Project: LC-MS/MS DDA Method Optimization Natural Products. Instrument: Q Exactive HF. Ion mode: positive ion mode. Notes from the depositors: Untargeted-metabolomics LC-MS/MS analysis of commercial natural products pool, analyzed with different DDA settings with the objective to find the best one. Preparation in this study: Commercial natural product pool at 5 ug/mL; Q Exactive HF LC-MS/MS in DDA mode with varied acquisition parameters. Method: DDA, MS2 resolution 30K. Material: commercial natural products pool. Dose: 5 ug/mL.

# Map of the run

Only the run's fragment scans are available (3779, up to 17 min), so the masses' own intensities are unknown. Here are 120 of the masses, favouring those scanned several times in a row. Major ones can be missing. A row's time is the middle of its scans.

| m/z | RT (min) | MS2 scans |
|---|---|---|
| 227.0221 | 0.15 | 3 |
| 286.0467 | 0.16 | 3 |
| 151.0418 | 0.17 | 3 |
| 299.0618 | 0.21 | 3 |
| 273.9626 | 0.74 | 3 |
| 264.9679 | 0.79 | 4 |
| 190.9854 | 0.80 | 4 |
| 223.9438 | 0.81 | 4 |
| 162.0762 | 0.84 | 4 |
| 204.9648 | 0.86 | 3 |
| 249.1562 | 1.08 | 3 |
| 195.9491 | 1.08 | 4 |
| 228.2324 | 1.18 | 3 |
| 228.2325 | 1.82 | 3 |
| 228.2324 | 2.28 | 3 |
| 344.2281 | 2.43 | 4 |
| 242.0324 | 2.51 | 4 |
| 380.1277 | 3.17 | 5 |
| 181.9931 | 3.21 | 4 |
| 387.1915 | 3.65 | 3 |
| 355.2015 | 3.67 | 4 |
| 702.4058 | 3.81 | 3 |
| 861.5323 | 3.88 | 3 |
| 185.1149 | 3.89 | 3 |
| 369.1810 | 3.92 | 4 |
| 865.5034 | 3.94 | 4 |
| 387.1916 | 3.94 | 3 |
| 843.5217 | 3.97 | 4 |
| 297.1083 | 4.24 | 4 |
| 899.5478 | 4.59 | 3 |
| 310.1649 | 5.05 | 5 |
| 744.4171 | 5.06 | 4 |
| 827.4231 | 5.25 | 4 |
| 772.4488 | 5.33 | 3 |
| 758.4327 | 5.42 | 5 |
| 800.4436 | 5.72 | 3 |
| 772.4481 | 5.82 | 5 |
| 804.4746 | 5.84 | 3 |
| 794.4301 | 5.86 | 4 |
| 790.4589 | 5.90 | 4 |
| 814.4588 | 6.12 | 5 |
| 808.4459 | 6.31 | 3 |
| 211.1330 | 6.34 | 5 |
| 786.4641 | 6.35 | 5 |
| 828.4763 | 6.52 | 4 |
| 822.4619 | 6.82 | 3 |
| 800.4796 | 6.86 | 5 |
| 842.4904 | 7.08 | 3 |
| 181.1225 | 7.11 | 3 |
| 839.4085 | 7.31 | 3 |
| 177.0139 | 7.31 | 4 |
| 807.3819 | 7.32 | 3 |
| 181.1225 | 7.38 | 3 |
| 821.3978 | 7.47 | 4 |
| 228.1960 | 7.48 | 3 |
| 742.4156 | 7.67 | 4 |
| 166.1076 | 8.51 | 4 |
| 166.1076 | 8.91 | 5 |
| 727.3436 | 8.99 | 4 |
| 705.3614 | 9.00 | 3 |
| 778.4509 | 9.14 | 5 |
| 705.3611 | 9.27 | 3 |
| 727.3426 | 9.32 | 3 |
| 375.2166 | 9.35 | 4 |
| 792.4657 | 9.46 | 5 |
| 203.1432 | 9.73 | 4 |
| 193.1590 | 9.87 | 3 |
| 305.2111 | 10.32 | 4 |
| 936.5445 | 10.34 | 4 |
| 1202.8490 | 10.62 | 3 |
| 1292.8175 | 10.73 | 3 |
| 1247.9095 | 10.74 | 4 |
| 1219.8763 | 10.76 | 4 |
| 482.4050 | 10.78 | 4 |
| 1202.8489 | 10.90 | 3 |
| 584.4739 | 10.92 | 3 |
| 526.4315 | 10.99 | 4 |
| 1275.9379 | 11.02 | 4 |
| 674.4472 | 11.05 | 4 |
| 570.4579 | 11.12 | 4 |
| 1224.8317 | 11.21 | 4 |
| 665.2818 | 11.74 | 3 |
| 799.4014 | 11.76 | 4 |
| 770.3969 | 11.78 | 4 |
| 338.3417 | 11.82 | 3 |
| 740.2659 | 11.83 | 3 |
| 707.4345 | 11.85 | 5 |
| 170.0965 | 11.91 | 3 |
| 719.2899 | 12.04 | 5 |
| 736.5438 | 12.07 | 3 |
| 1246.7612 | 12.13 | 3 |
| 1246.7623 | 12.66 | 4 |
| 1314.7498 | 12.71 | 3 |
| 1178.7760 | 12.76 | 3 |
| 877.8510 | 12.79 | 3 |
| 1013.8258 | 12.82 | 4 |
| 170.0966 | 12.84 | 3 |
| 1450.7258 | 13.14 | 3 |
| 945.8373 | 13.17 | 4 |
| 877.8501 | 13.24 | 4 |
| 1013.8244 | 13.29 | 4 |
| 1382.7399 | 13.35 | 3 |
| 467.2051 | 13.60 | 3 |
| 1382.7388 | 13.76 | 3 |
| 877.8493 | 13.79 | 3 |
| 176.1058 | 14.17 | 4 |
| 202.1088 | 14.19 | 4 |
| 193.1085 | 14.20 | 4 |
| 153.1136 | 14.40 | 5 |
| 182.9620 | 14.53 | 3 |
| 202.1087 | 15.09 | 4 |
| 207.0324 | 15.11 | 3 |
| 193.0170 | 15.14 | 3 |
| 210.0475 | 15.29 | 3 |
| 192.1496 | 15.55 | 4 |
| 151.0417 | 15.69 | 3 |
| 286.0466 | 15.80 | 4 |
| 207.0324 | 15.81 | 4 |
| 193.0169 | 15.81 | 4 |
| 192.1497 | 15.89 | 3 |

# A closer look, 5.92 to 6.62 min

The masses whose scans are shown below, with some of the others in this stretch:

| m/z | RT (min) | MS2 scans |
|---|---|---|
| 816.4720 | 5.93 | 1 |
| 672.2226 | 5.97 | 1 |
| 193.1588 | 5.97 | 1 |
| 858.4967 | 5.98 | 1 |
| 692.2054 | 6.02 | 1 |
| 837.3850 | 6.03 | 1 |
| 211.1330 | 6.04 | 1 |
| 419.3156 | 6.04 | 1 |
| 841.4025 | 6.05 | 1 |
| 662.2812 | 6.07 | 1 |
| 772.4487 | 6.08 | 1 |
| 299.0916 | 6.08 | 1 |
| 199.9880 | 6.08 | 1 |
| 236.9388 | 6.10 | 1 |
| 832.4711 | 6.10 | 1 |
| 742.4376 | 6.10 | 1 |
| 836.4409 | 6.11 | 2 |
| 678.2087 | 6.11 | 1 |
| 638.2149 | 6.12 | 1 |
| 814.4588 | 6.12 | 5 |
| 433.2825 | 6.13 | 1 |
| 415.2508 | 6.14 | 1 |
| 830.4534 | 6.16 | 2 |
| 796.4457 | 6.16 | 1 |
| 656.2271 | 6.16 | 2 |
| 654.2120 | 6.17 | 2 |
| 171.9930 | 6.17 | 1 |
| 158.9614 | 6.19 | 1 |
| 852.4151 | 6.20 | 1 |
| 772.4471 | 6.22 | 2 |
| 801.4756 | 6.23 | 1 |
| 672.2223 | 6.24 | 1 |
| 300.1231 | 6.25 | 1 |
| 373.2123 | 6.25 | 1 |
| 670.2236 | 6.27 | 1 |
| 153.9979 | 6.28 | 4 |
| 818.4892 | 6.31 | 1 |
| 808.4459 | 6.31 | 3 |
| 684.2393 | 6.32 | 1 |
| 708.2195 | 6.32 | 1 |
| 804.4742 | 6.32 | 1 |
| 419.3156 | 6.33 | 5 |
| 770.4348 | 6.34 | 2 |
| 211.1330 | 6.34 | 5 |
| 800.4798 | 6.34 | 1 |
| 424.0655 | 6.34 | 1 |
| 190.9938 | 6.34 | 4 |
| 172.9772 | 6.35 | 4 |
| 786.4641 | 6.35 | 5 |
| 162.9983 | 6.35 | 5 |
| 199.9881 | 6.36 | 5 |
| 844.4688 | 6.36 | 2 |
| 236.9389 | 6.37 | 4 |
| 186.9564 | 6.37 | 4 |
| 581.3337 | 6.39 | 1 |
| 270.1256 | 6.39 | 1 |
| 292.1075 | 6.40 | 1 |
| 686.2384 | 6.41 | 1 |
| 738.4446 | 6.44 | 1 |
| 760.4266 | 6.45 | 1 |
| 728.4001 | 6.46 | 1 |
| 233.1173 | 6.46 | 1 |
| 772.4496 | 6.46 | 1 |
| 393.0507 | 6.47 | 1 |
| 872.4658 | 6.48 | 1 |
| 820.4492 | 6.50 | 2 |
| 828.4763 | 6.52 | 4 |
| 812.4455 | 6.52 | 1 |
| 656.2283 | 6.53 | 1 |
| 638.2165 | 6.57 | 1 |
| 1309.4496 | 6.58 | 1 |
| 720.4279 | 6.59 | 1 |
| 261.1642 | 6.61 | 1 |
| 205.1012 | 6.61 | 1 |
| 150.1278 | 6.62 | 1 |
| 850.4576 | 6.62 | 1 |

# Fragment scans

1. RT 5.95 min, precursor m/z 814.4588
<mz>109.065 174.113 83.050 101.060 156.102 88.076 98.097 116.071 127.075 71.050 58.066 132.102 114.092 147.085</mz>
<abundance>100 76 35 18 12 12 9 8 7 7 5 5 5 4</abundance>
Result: C41H68NO15+; most likely C41H67NO15 as [M+H]+. No structure assigned. Class: Carboxylic acids and derivatives.
Peak formulas, by exact mass: 58.066 = C3H8N+ | 71.050 = C4H7O+ | 83.050 = C5H7O+ | 88.076 = C4H10NO+ | 98.097 = C6H12N+ | 101.060 = C5H9O2+ | 109.065 = C7H9O+ | 114.092 = C6H12NO+ | 116.071 = C5H10NO2+ | 127.075 = C7H11O2+ | 132.102 = C6H14NO2+ | 156.102 = C8H14NO2+ | 174.113 = C8H16NO3+
Chance of each structure for C41H67NO15 [M+H]+: Leucomycin V, 3-acetate 4B-butanoate, CCCC(=O)OC1C(C)OC(OC2C(C)OC(OC3C(CC=O)CC(C)C(O)C=CC=CCC(C)OC(=O)CC(OC(C)=O)C3OC)C(O)C2N(C)C)CC1(C)O, p=0.19 | midecamycin, CCC(=O)OC1CC(=O)OC(C)CC=CC=CC(O)C(C)CC(CC=O)C(OC2OC(C)C(OC3CC(C)(O)C(OC(=O)CC)C(C)O3)C(N(C)C)C2O)C1OC, p=0.13 | CCCC(=O)OC1C(C)OC(OC2C(C)OC(OC3C(CC=O)CC(C)C(OC(C)=O)C=CC=CCC(C)OC(=O)CC(O)C3OC)C(O)C2N(C)C)CC1(C)O, p=0.07 | COC1C(OC(C)=O)CC(=O)OC(C)CC=CC=CC(O)C(C)CC(CC=O)C1OC1OC(C)C(OC2CC(C)(O)C(OC(=O)C(C)C)C(C)O2)C(N(C)C)C1O (in silico), p=0.07 | CCCC(=O)OC1(C)CC(OC2C(C)OC(OC3C(CC=O)CC(C)C(O)C=CC=CCC(C)OC(=O)CC(OC(C)=O)C3OC)C(O)C2N(C)C)OC(C)C1O, p=0.06 | none of these, p=0.48

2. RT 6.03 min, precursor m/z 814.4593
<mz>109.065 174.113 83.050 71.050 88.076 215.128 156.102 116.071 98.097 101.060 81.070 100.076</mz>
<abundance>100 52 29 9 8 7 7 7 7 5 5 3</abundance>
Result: C41H68NO15+; most likely C41H67NO15 as [M+H]+. No structure assigned. Class: Carboxylic acids and derivatives.
Peak formulas, by exact mass: 71.050 = C4H7O+ | 81.070 = C6H9+ | 83.050 = C5H7O+ | 88.076 = C4H10NO+ | 98.097 = C6H12N+ | 101.060 = C5H9O2+ | 109.065 = C7H9O+ | 116.071 = C5H10NO2+ | 156.102 = C8H14NO2+ | 174.113 = C8H16NO3+ | 215.128 = C11H19O4+
Chance of each structure for C41H67NO15 [M+H]+: Leucomycin V, 3-acetate 4B-butanoate, CCCC(=O)OC1C(C)OC(OC2C(C)OC(OC3C(CC=O)CC(C)C(O)C=CC=CCC(C)OC(=O)CC(OC(C)=O)C3OC)C(O)C2N(C)C)CC1(C)O, p=0.19 | midecamycin, CCC(=O)OC1CC(=O)OC(C)CC=CC=CC(O)C(C)CC(CC=O)C(OC2OC(C)C(OC3CC(C)(O)C(OC(=O)CC)C(C)O3)C(N(C)C)C2O)C1OC, p=0.13 | CCCC(=O)OC1C(C)OC(OC2C(C)OC(OC3C(CC=O)CC(C)C(OC(C)=O)C=CC=CCC(C)OC(=O)CC(O)C3OC)C(O)C2N(C)C)CC1(C)O, p=0.07 | COC1C(OC(C)=O)CC(=O)OC(C)CC=CC=CC(O)C(C)CC(CC=O)C1OC1OC(C)C(OC2CC(C)(O)C(OC(=O)C(C)C)C(C)O2)C(N(C)C)C1O (in silico), p=0.07 | CCCC(=O)OC1(C)CC(OC2C(C)OC(OC3C(CC=O)CC(C)C(O)C=CC=CCC(C)OC(=O)CC(OC(C)=O)C3OC)C(O)C2N(C)C)OC(C)C1O, p=0.06 | none of these, p=0.48

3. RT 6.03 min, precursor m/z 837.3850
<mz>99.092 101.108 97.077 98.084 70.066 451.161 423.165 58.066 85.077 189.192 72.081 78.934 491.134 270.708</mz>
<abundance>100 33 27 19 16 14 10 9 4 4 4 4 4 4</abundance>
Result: By mass alone: 101.108 C5H13N2+, 99.092 C5H11N2+, 97.077 C5H9N2+, 70.066 C4H8N+.

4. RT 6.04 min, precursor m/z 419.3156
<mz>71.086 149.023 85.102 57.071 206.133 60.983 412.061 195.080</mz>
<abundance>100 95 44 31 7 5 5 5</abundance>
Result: C26H43O4+; most likely C26H42O4 as [M+H]+. No structure assigned. Class: Benzene and substituted derivatives.
Peak formulas, by exact mass: 57.071 = C4H9+ | 71.086 = C5H11+ | 85.102 = C6H13+ | 149.023 = C8H5O3+

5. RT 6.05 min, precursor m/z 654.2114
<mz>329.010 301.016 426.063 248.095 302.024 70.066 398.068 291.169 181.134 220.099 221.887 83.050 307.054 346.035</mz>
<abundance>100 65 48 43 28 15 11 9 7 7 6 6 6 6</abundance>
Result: By mass alone: 83.050 C5H7O+, 70.066 C4H8N+.

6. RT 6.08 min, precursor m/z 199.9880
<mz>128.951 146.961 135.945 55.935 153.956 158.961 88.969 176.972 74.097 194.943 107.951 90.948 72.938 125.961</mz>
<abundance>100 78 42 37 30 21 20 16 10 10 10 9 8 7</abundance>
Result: Reads as inorganic or metal-containing ion.

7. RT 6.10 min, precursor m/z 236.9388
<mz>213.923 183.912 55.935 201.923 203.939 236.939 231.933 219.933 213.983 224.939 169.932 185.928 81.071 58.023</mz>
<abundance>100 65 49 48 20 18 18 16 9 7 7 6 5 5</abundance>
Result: Reads as inorganic or metal-containing ion.

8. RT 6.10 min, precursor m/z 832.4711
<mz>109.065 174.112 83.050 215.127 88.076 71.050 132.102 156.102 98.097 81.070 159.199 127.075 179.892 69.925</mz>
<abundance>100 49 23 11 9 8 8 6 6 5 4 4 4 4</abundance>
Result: C41H70NO16+; most likely C41H69NO16 as [M+H]+. No structure assigned. Class: Carboxylic acids and derivatives.
Peak formulas, by exact mass: 71.050 = C4H7O+ | 81.070 = C6H9+ | 83.050 = C5H7O+ | 88.076 = C4H10NO+ | 98.097 = C6H12N+ | 109.065 = C7H9O+ | 127.075 = C7H11O2+ | 132.102 = C6H14NO2+ | 156.102 = C8H14NO2+ | 174.112 = C8H16NO3+ | 215.127 = C11H19O4+

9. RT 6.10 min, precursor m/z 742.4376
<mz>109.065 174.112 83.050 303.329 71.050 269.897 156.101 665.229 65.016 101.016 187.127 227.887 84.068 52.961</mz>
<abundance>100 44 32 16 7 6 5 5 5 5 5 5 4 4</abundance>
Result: C38H64NO13+; most likely C38H63NO13 as [M+H]+. No structure assigned. Class: Organooxygen compounds.
Peak formulas, by exact mass: 71.050 = C4H7O+ | 83.050 = C5H7O+ | 109.065 = C7H9O+ | 156.101 = C8H14NO2+ | 174.112 = C8H16NO3+
Chance of each structure for C38H63NO13 [M+H]+: CCCC(=O)OC1C(C)OC(OC2C(C)OC(OC3C(CC=O)CC(C)CC=CC=CCC(C)OC(=O)CC(O)C3O)C(O)C2N(C)C)CC1(C)O (in silico), p=0.13 | none of these, p=0.87

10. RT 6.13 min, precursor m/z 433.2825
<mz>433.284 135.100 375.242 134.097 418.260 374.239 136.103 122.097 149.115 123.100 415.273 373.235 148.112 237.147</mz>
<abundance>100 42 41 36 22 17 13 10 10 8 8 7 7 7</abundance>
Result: Neutral losses: H2O to 415.273. By mass alone: 148.112 C10H14N+, 134.097 C9H12N+, 122.097 C8H12N+.

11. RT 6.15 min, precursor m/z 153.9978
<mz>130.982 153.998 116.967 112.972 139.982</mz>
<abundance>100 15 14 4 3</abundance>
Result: Reads as inorganic or metal-containing ion.

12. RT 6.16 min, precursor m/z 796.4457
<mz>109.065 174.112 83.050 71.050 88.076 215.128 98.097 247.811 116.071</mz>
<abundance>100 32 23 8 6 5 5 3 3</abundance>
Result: This mass peaks at the same time as that of scan 1, and the two masses fit one molecule, C41H67NO15, as [M+H]+ there and [M+H-H2O]+ here. That would make the ion C41H66NO14+.
Peak formulas, by exact mass: 71.050 = C4H7O+ | 83.050 = C5H7O+ | 88.076 = C4H10NO+ | 98.097 = C6H12N+ | 109.065 = C7H9O+ | 174.112 = C8H16NO3+ | 215.128 = C11H19O4+

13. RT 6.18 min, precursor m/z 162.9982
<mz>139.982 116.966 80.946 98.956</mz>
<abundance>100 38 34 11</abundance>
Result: Reads as inorganic or metal-containing ion.

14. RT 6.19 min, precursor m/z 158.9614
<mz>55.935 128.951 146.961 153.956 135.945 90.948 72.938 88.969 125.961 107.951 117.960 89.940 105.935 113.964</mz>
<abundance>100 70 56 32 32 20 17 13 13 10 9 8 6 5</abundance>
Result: Reads as salt cluster ion.

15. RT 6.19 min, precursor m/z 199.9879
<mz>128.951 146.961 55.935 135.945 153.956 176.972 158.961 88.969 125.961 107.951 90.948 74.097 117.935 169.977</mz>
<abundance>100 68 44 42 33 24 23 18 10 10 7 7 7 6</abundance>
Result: Reads as inorganic or metal-containing ion.

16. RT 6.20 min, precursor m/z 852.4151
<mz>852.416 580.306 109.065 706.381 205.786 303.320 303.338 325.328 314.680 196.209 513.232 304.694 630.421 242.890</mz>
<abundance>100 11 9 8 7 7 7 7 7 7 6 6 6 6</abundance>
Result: This mass peaks at the same time as that of scan 1, and together they fit one molecule, C41H67NO15, as [M+H]+ there and [M+K]+ here. The ion is then C41H67KNO15+.

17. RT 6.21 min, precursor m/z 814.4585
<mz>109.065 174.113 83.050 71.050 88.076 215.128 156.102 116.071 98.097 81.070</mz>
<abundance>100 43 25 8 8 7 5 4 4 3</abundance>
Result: Elutes with scan 8, and the two masses fit one molecule, C41H69NO16, as [M+H]+ there and [M+H-H2O]+ here. That would make the ion C41H68NO15+.
Peak formulas, by exact mass: 71.050 = C4H7O+ | 83.050 = C5H7O+ | 88.076 = C4H10NO+ | 98.097 = C6H12N+ | 109.065 = C7H9O+ | 116.071 = C5H10NO2+ | 156.102 = C8H14NO2+ | 174.113 = C8H16NO3+ | 215.128 = C11H19O4+
Chance of each structure for C41H67NO15 [M+H]+: Leucomycin V, 3-acetate 4B-butanoate, CCCC(=O)OC1C(C)OC(OC2C(C)OC(OC3C(CC=O)CC(C)C(O)C=CC=CCC(C)OC(=O)CC(OC(C)=O)C3OC)C(O)C2N(C)C)CC1(C)O, p=0.19 | midecamycin, CCC(=O)OC1CC(=O)OC(C)CC=CC=CC(O)C(C)CC(CC=O)C(OC2OC(C)C(OC3CC(C)(O)C(OC(=O)CC)C(C)O3)C(N(C)C)C2O)C1OC, p=0.13 | CCCC(=O)OC1C(C)OC(OC2C(C)OC(OC3C(CC=O)CC(C)C(OC(C)=O)C=CC=CCC(C)OC(=O)CC(O)C3OC)C(O)C2N(C)C)CC1(C)O, p=0.07 | COC1C(OC(C)=O)CC(=O)OC(C)CC=CC=CC(O)C(C)CC(CC=O)C1OC1OC(C)C(OC2CC(C)(O)C(OC(=O)C(C)C)C(C)O2)C(N(C)C)C1O (in silico), p=0.07 | CCCC(=O)OC1(C)CC(OC2C(C)OC(OC3C(CC=O)CC(C)C(O)C=CC=CCC(C)OC(=O)CC(OC(C)=O)C3OC)C(O)C2N(C)C)OC(C)C1O, p=0.06 | none of these, p=0.48

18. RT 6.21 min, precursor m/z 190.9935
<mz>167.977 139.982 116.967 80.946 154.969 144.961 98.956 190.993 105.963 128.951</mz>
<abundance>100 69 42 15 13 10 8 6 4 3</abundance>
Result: Reads as inorganic or metal-containing ion.

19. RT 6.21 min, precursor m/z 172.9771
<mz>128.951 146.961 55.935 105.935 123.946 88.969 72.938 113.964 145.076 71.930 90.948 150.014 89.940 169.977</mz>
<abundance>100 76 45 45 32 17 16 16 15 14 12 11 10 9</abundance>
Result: Reads as inorganic or metal-containing ion.

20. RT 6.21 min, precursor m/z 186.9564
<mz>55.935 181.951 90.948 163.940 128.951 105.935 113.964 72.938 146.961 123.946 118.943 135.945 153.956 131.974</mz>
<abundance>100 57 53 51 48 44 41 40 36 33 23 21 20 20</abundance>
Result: Reads as inorganic or metal-containing ion.

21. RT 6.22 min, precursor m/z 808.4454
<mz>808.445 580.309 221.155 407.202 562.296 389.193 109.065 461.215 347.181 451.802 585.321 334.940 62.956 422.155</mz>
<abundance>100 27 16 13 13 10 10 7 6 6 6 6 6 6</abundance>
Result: [M+Na]+ of C40H67NO14; best candidate, uncertain: Turimycin H-5, COC1C(O)CC(=O)OC(C)CC=CC=CC(O)C(C)CC(CC=O)C1OC1OC(C)C(OC2CC(C)(O)C(OC(=O)CC(C)C)C(C)O2)C(N(C)C)C1O.
Peak formulas, by exact mass: 109.065 = C7H9O+ | 221.155 = C14H21O2+ | 347.181 = C27H23+ | 389.193 = C20H30NaO6+ | 407.202 = C29H27O2+ | 461.215 = C23H34NaO8+ | 580.309 = C28H47NNaO10+ | 808.445 = precursor
Chance of each structure for C40H67NO14 [M+Na]+: Turimycin H-5, COC1C(O)CC(=O)OC(C)CC=CC=CC(O)C(C)CC(CC=O)C1OC1OC(C)C(OC2CC(C)(O)C(OC(=O)CC(C)C)C(C)O2)C(N(C)C)C1O, p=0.63 | CCCC(=O)OC1C(C)OC(OC2C(C)OC(OC3C(CC=O)CC(C)C(O)C=CC=CCC(C)OC(=O)CC(O)C3OC)C(O)C2N(C)C)CC1(C)OC, p=0.15 | CCCCC(=O)OC1C(C)OC(OC2C(C)OC(OC3C(CC=O)CC(C)C(O)C=CC=CCC(C)OC(=O)CC(O)C3OC)C(O)C2N(C)C)CC1(C)O, p=0.06 | COC1C(O)CC(=O)OC(C)CC=CC=CC(O)C(C)CC(CC=O)C1OC1OC(C)C(OC2CC(C)(OC)C(OC(=O)C(C)C)C(C)O2)C(N(C)C)C1O, p=0.04 | none of these, p=0.12

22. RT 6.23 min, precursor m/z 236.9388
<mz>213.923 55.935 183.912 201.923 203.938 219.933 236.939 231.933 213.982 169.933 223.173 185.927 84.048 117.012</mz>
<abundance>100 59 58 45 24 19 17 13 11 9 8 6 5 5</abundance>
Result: Reads as inorganic or metal-containing ion.

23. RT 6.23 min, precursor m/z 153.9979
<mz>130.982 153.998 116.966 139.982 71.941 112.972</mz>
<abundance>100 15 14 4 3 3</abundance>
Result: Reads as inorganic or metal-containing ion.

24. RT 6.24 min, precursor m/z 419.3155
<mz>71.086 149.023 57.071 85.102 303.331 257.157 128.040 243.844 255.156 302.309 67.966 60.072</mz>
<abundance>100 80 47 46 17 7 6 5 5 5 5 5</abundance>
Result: C26H43O4+; most likely C26H42O4 as [M+H]+. No structure assigned. Class: Benzene and substituted derivatives.
Peak formulas, by exact mass: 57.071 = C4H9+ | 71.086 = C5H11+ | 85.102 = C6H13+ | 149.023 = C8H5O3+

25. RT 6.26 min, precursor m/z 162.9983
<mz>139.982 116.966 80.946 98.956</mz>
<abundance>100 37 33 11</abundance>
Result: Reads as inorganic or metal-containing ion.

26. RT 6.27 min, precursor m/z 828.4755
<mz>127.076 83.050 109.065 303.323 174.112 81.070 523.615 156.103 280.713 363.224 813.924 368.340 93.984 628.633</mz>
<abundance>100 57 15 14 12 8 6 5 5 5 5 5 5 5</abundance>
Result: [M+H]+ of C42H69NO15; a weak lead is CCCC(=O)OC1C(C)OC(OC2C(C)OC(OC3C(CC=O)CC(C)C(O)C=CC=CCC(C)OC(=O)CC(OC(=O)CC)C3OC)C(O)C2N(C)C)CC1(C)O or something close to it. Class: Carboxylic acids and derivatives.
Peak formulas, by exact mass: 81.070 = C6H9+ | 83.050 = C5H7O+ | 109.065 = C7H9O+ | 127.076 = C7H11O2+ | 156.103 = C8H14NO2+ | 174.112 = C8H16NO3+

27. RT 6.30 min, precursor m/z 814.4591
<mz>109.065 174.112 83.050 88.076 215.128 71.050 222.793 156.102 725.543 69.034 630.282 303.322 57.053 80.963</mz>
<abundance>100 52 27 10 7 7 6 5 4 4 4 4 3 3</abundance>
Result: Elutes with scan 8, and the two masses fit one molecule, C41H69NO16, as [M+H]+ there and [M+H-H2O]+ here. That would make the ion C41H68NO15+.
Peak formulas, by exact mass: 71.050 = C4H7O+ | 83.050 = C5H7O+ | 88.076 = C4H10NO+ | 109.065 = C7H9O+ | 156.102 = C8H14NO2+ | 174.112 = C8H16NO3+ | 215.128 = C11H19O4+
Chance of each structure for C41H67NO15 [M+H]+: Leucomycin V, 3-acetate 4B-butanoate, CCCC(=O)OC1C(C)OC(OC2C(C)OC(OC3C(CC=O)CC(C)C(O)C=CC=CCC(C)OC(=O)CC(OC(C)=O)C3OC)C(O)C2N(C)C)CC1(C)O, p=0.19 | midecamycin, CCC(=O)OC1CC(=O)OC(C)CC=CC=CC(O)C(C)CC(CC=O)C(OC2OC(C)C(OC3CC(C)(O)C(OC(=O)CC)C(C)O3)C(N(C)C)C2O)C1OC, p=0.13 | CCCC(=O)OC1C(C)OC(OC2C(C)OC(OC3C(CC=O)CC(C)C(OC(C)=O)C=CC=CCC(C)OC(=O)CC(O)C3OC)C(O)C2N(C)C)CC1(C)O, p=0.07 | COC1C(OC(C)=O)CC(=O)OC(C)CC=CC=CC(O)C(C)CC(CC=O)C1OC1OC(C)C(OC2CC(C)(O)C(OC(=O)C(C)C)C(C)O2)C(N(C)C)C1O (in silico), p=0.07 | CCCC(=O)OC1(C)CC(OC2C(C)OC(OC3C(CC=O)CC(C)C(O)C=CC=CCC(C)OC(=O)CC(OC(C)=O)C3OC)C(O)C2N(C)C)OC(C)C1O, p=0.06 | none of these, p=0.48

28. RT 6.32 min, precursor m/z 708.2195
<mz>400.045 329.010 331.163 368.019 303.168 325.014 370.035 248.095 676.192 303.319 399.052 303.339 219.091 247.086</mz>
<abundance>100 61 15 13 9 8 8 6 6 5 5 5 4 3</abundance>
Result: Ranked ion formulas (unconfirmed): C39H38N3O6S2+ 0.09.

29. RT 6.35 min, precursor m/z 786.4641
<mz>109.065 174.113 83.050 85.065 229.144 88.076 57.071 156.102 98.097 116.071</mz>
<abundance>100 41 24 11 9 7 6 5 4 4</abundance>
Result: Elutes with scan 21, and the two masses fit one molecule, C40H67NO14, as [M+Na]+ there and [M+H]+ here. Putatively Turimycin H-5 (C40H67NO14, [M+H]+): COC1C(O)CC(=O)OC(C)CC=CC=CC(O)C(C)CC(CC=O)C1OC1OC(C)C(OC2CC(C)(O)C(OC(=O)CC(C)C)C(C)O2)C(N(C)C)C1O. Compound class: Organic oxygen compounds > Organooxygen compounds.
Peak formulas, by exact mass: 57.071 = C4H9+ (*CC(C)C) | 83.050 = C5H7O+ | 85.065 = C5H9O+ (*C(=O)CC(C)C) | 88.076 = C4H10NO+ | 98.097 = C6H12N+ | 109.065 = C7H9O+ | 116.071 = C5H10NO2+ | 156.102 = C8H14NO2+ | 174.113 = C8H16NO3+ | 229.144 = C12H21O4+ (*C1CC(C)(O)C(OC(=O)CC(C)C)C(C)O1)

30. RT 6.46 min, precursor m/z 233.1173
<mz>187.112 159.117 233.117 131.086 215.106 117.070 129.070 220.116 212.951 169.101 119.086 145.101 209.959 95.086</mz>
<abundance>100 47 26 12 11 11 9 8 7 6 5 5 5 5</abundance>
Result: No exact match. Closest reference: Arglabin, C=C1C(=O)OC2C1CCC1(C)OC13CC=C(C)C23 ([M+H]+ 247.1329), shifted by -14.0157 (-CH2). (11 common, 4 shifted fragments) Likely C14H16O3, observed as [M+H]+. Suggests one CH2 fewer (demethylated form or lower homolog). The link is tentative.
Peak formulas, by exact mass: 117.070 = C9H9+ | 119.086 = C9H11+ | 129.070 = C10H9+ | 131.086 = C10H11+ | 145.101 = C11H13+ loss of C3H4O3 | 159.117 = C12H15+ loss of C2H2O3 | 169.101 = C13H13+ loss of CH2O2 + H2O | 187.112 = C13H15O+ loss of CH2O2 | 215.106 = C14H15O2+ loss of H2O | 233.117 = precursor

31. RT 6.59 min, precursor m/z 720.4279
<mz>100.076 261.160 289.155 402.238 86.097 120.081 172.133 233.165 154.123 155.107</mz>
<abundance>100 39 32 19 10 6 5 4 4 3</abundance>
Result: By mass alone: 120.081 C8H10N+, 100.076 C5H10NO+, 86.097 C5H12N+.

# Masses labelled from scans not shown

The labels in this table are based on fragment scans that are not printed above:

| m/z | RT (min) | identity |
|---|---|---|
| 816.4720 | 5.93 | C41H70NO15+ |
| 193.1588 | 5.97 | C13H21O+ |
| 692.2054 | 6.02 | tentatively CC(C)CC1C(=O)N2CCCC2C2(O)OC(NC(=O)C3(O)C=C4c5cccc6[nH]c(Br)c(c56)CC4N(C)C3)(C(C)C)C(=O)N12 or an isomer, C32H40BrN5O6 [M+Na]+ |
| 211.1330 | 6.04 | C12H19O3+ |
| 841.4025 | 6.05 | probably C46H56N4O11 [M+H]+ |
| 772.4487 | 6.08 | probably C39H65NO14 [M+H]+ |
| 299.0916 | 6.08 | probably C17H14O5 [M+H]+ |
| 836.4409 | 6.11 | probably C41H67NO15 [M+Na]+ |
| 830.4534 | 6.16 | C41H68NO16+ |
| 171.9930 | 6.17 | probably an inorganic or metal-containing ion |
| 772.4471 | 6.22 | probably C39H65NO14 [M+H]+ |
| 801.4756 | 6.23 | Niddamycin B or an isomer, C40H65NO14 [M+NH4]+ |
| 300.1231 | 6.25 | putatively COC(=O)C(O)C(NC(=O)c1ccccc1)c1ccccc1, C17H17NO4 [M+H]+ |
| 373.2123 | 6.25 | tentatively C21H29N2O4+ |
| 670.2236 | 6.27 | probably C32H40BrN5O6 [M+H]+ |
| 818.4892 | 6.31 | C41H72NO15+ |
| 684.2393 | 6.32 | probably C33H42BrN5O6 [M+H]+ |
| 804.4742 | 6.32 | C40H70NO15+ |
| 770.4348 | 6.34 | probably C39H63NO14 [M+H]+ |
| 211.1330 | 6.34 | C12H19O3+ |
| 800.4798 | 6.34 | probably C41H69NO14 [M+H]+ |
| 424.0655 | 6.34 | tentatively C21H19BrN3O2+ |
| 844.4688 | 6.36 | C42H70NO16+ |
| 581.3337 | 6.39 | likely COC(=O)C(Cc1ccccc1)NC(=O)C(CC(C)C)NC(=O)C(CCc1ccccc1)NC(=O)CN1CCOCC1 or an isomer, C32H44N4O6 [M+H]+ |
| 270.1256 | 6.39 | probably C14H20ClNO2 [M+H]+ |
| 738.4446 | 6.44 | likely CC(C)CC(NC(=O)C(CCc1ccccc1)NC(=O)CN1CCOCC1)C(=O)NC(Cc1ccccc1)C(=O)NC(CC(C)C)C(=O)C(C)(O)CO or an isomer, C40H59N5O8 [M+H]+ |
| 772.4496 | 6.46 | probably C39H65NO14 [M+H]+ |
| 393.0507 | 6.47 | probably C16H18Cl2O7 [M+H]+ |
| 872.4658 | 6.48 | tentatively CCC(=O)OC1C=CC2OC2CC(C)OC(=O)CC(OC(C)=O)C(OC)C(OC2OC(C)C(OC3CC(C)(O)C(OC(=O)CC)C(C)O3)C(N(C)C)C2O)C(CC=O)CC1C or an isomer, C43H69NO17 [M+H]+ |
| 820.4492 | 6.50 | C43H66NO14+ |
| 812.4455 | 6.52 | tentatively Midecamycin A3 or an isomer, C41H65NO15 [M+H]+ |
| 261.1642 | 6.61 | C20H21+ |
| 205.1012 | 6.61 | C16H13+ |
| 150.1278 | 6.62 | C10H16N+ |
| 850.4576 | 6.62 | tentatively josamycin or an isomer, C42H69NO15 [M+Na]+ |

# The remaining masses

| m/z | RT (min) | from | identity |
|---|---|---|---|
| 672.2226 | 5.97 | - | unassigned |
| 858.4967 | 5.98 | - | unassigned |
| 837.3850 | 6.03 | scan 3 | unassigned |
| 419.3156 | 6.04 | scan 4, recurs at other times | probably C26H42O4 [M+H]+ (perhaps background, or a peak's tail) |
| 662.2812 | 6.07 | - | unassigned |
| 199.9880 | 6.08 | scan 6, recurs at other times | probably an inorganic or metal-containing ion (perhaps background, or a peak's tail) |
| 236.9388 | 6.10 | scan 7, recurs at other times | probably an inorganic or metal-containing ion (perhaps background, or a peak's tail) |
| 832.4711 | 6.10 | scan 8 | probably C41H69NO16 [M+H]+ |
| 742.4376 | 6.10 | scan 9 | probably C38H63NO13 [M+H]+ |
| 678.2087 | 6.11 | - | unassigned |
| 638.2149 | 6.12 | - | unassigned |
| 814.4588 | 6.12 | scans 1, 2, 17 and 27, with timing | probably [M+H-H2O]+ of the molecule that gives 832.4711 (C41H69NO16) |
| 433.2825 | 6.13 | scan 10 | unassigned |
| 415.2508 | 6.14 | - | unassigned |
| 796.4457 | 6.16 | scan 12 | C41H66NO14+ |
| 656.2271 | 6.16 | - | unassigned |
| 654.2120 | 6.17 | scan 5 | unassigned |
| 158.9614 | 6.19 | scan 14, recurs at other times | probably a salt cluster ion (perhaps background, or a peak's tail) |
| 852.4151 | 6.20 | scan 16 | tentatively C41H67KNO15+ |
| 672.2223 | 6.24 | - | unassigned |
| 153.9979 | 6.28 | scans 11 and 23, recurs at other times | probably an inorganic or metal-containing ion (perhaps background, or a peak's tail) |
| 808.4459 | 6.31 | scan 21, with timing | probably [M+Na]+ of the molecule that gives 786.4641 (putatively Turimycin H-5) |
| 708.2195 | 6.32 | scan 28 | unassigned |
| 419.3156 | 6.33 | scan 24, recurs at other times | probably C26H42O4 [M+H]+ (perhaps background, or a peak's tail) |
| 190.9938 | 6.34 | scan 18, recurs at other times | probably an inorganic or metal-containing ion (perhaps background, or a peak's tail) |
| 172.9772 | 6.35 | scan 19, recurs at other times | probably an inorganic or metal-containing ion (perhaps background, or a peak's tail) |
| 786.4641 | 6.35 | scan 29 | putatively Turimycin H-5, C40H67NO14 [M+H]+ |
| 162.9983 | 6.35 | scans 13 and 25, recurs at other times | probably an inorganic or metal-containing ion (perhaps background, or a peak's tail) |
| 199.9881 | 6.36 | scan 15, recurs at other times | probably an inorganic or metal-containing ion (perhaps background, or a peak's tail) |
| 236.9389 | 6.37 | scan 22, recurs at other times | probably an inorganic or metal-containing ion (perhaps background, or a peak's tail) |
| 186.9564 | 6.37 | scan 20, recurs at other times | probably an inorganic or metal-containing ion (perhaps background, or a peak's tail) |
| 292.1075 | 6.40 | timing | probably [M+Na]+ of the molecule that gives 270.1256 (C14H20ClNO2) |
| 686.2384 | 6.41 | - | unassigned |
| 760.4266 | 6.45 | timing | probably [M+Na]+ of the molecule that gives 738.4446 (C40H59N5O8) |
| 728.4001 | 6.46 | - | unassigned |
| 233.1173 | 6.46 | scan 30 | probably C14H16O3 [M+H]+ |
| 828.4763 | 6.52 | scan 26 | tentatively CCCC(=O)OC1C(C)OC(OC2C(C)OC(OC3C(CC=O)CC(C)C(O)C=CC=CCC(C)OC(=O)CC(OC(=O)CC)C3OC)C(O)C2N(C)C)CC1(C)O or an isomer, C42H69NO15 [M+H]+ |
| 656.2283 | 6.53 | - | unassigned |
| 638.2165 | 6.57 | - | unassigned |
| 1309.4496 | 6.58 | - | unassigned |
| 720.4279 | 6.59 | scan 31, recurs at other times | unassigned (perhaps background, or a peak's tail) |

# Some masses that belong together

- At 6.10 min, 2 masses probably come from one molecule, C41H69NO16: 832.4711 [M+H]+ and 814.4588 [M+H-H2O]+.
- At 6.35 min, 2 masses probably come from one molecule, putatively Turimycin H-5 (C40H67NO14): 786.4641 [M+H]+ and 808.4459 [M+Na]+.
- At 6.39 min, 2 masses probably come from one molecule, C14H20ClNO2: 270.1256 [M+H]+ and 292.1075 [M+Na]+.
- At 6.44 min, 2 masses probably come from one molecule, likely CC(C)CC(NC(=O)C(CCc1ccccc1)NC(=O)CN1CCOCC1)C(=O)NC(Cc1ccccc1)C(=O)NC(CC(C)C)C(=O)C(C)(O)CO or an isomer (C40H59N5O8): 738.4446 [M+H]+ and 760.4266 [M+Na]+.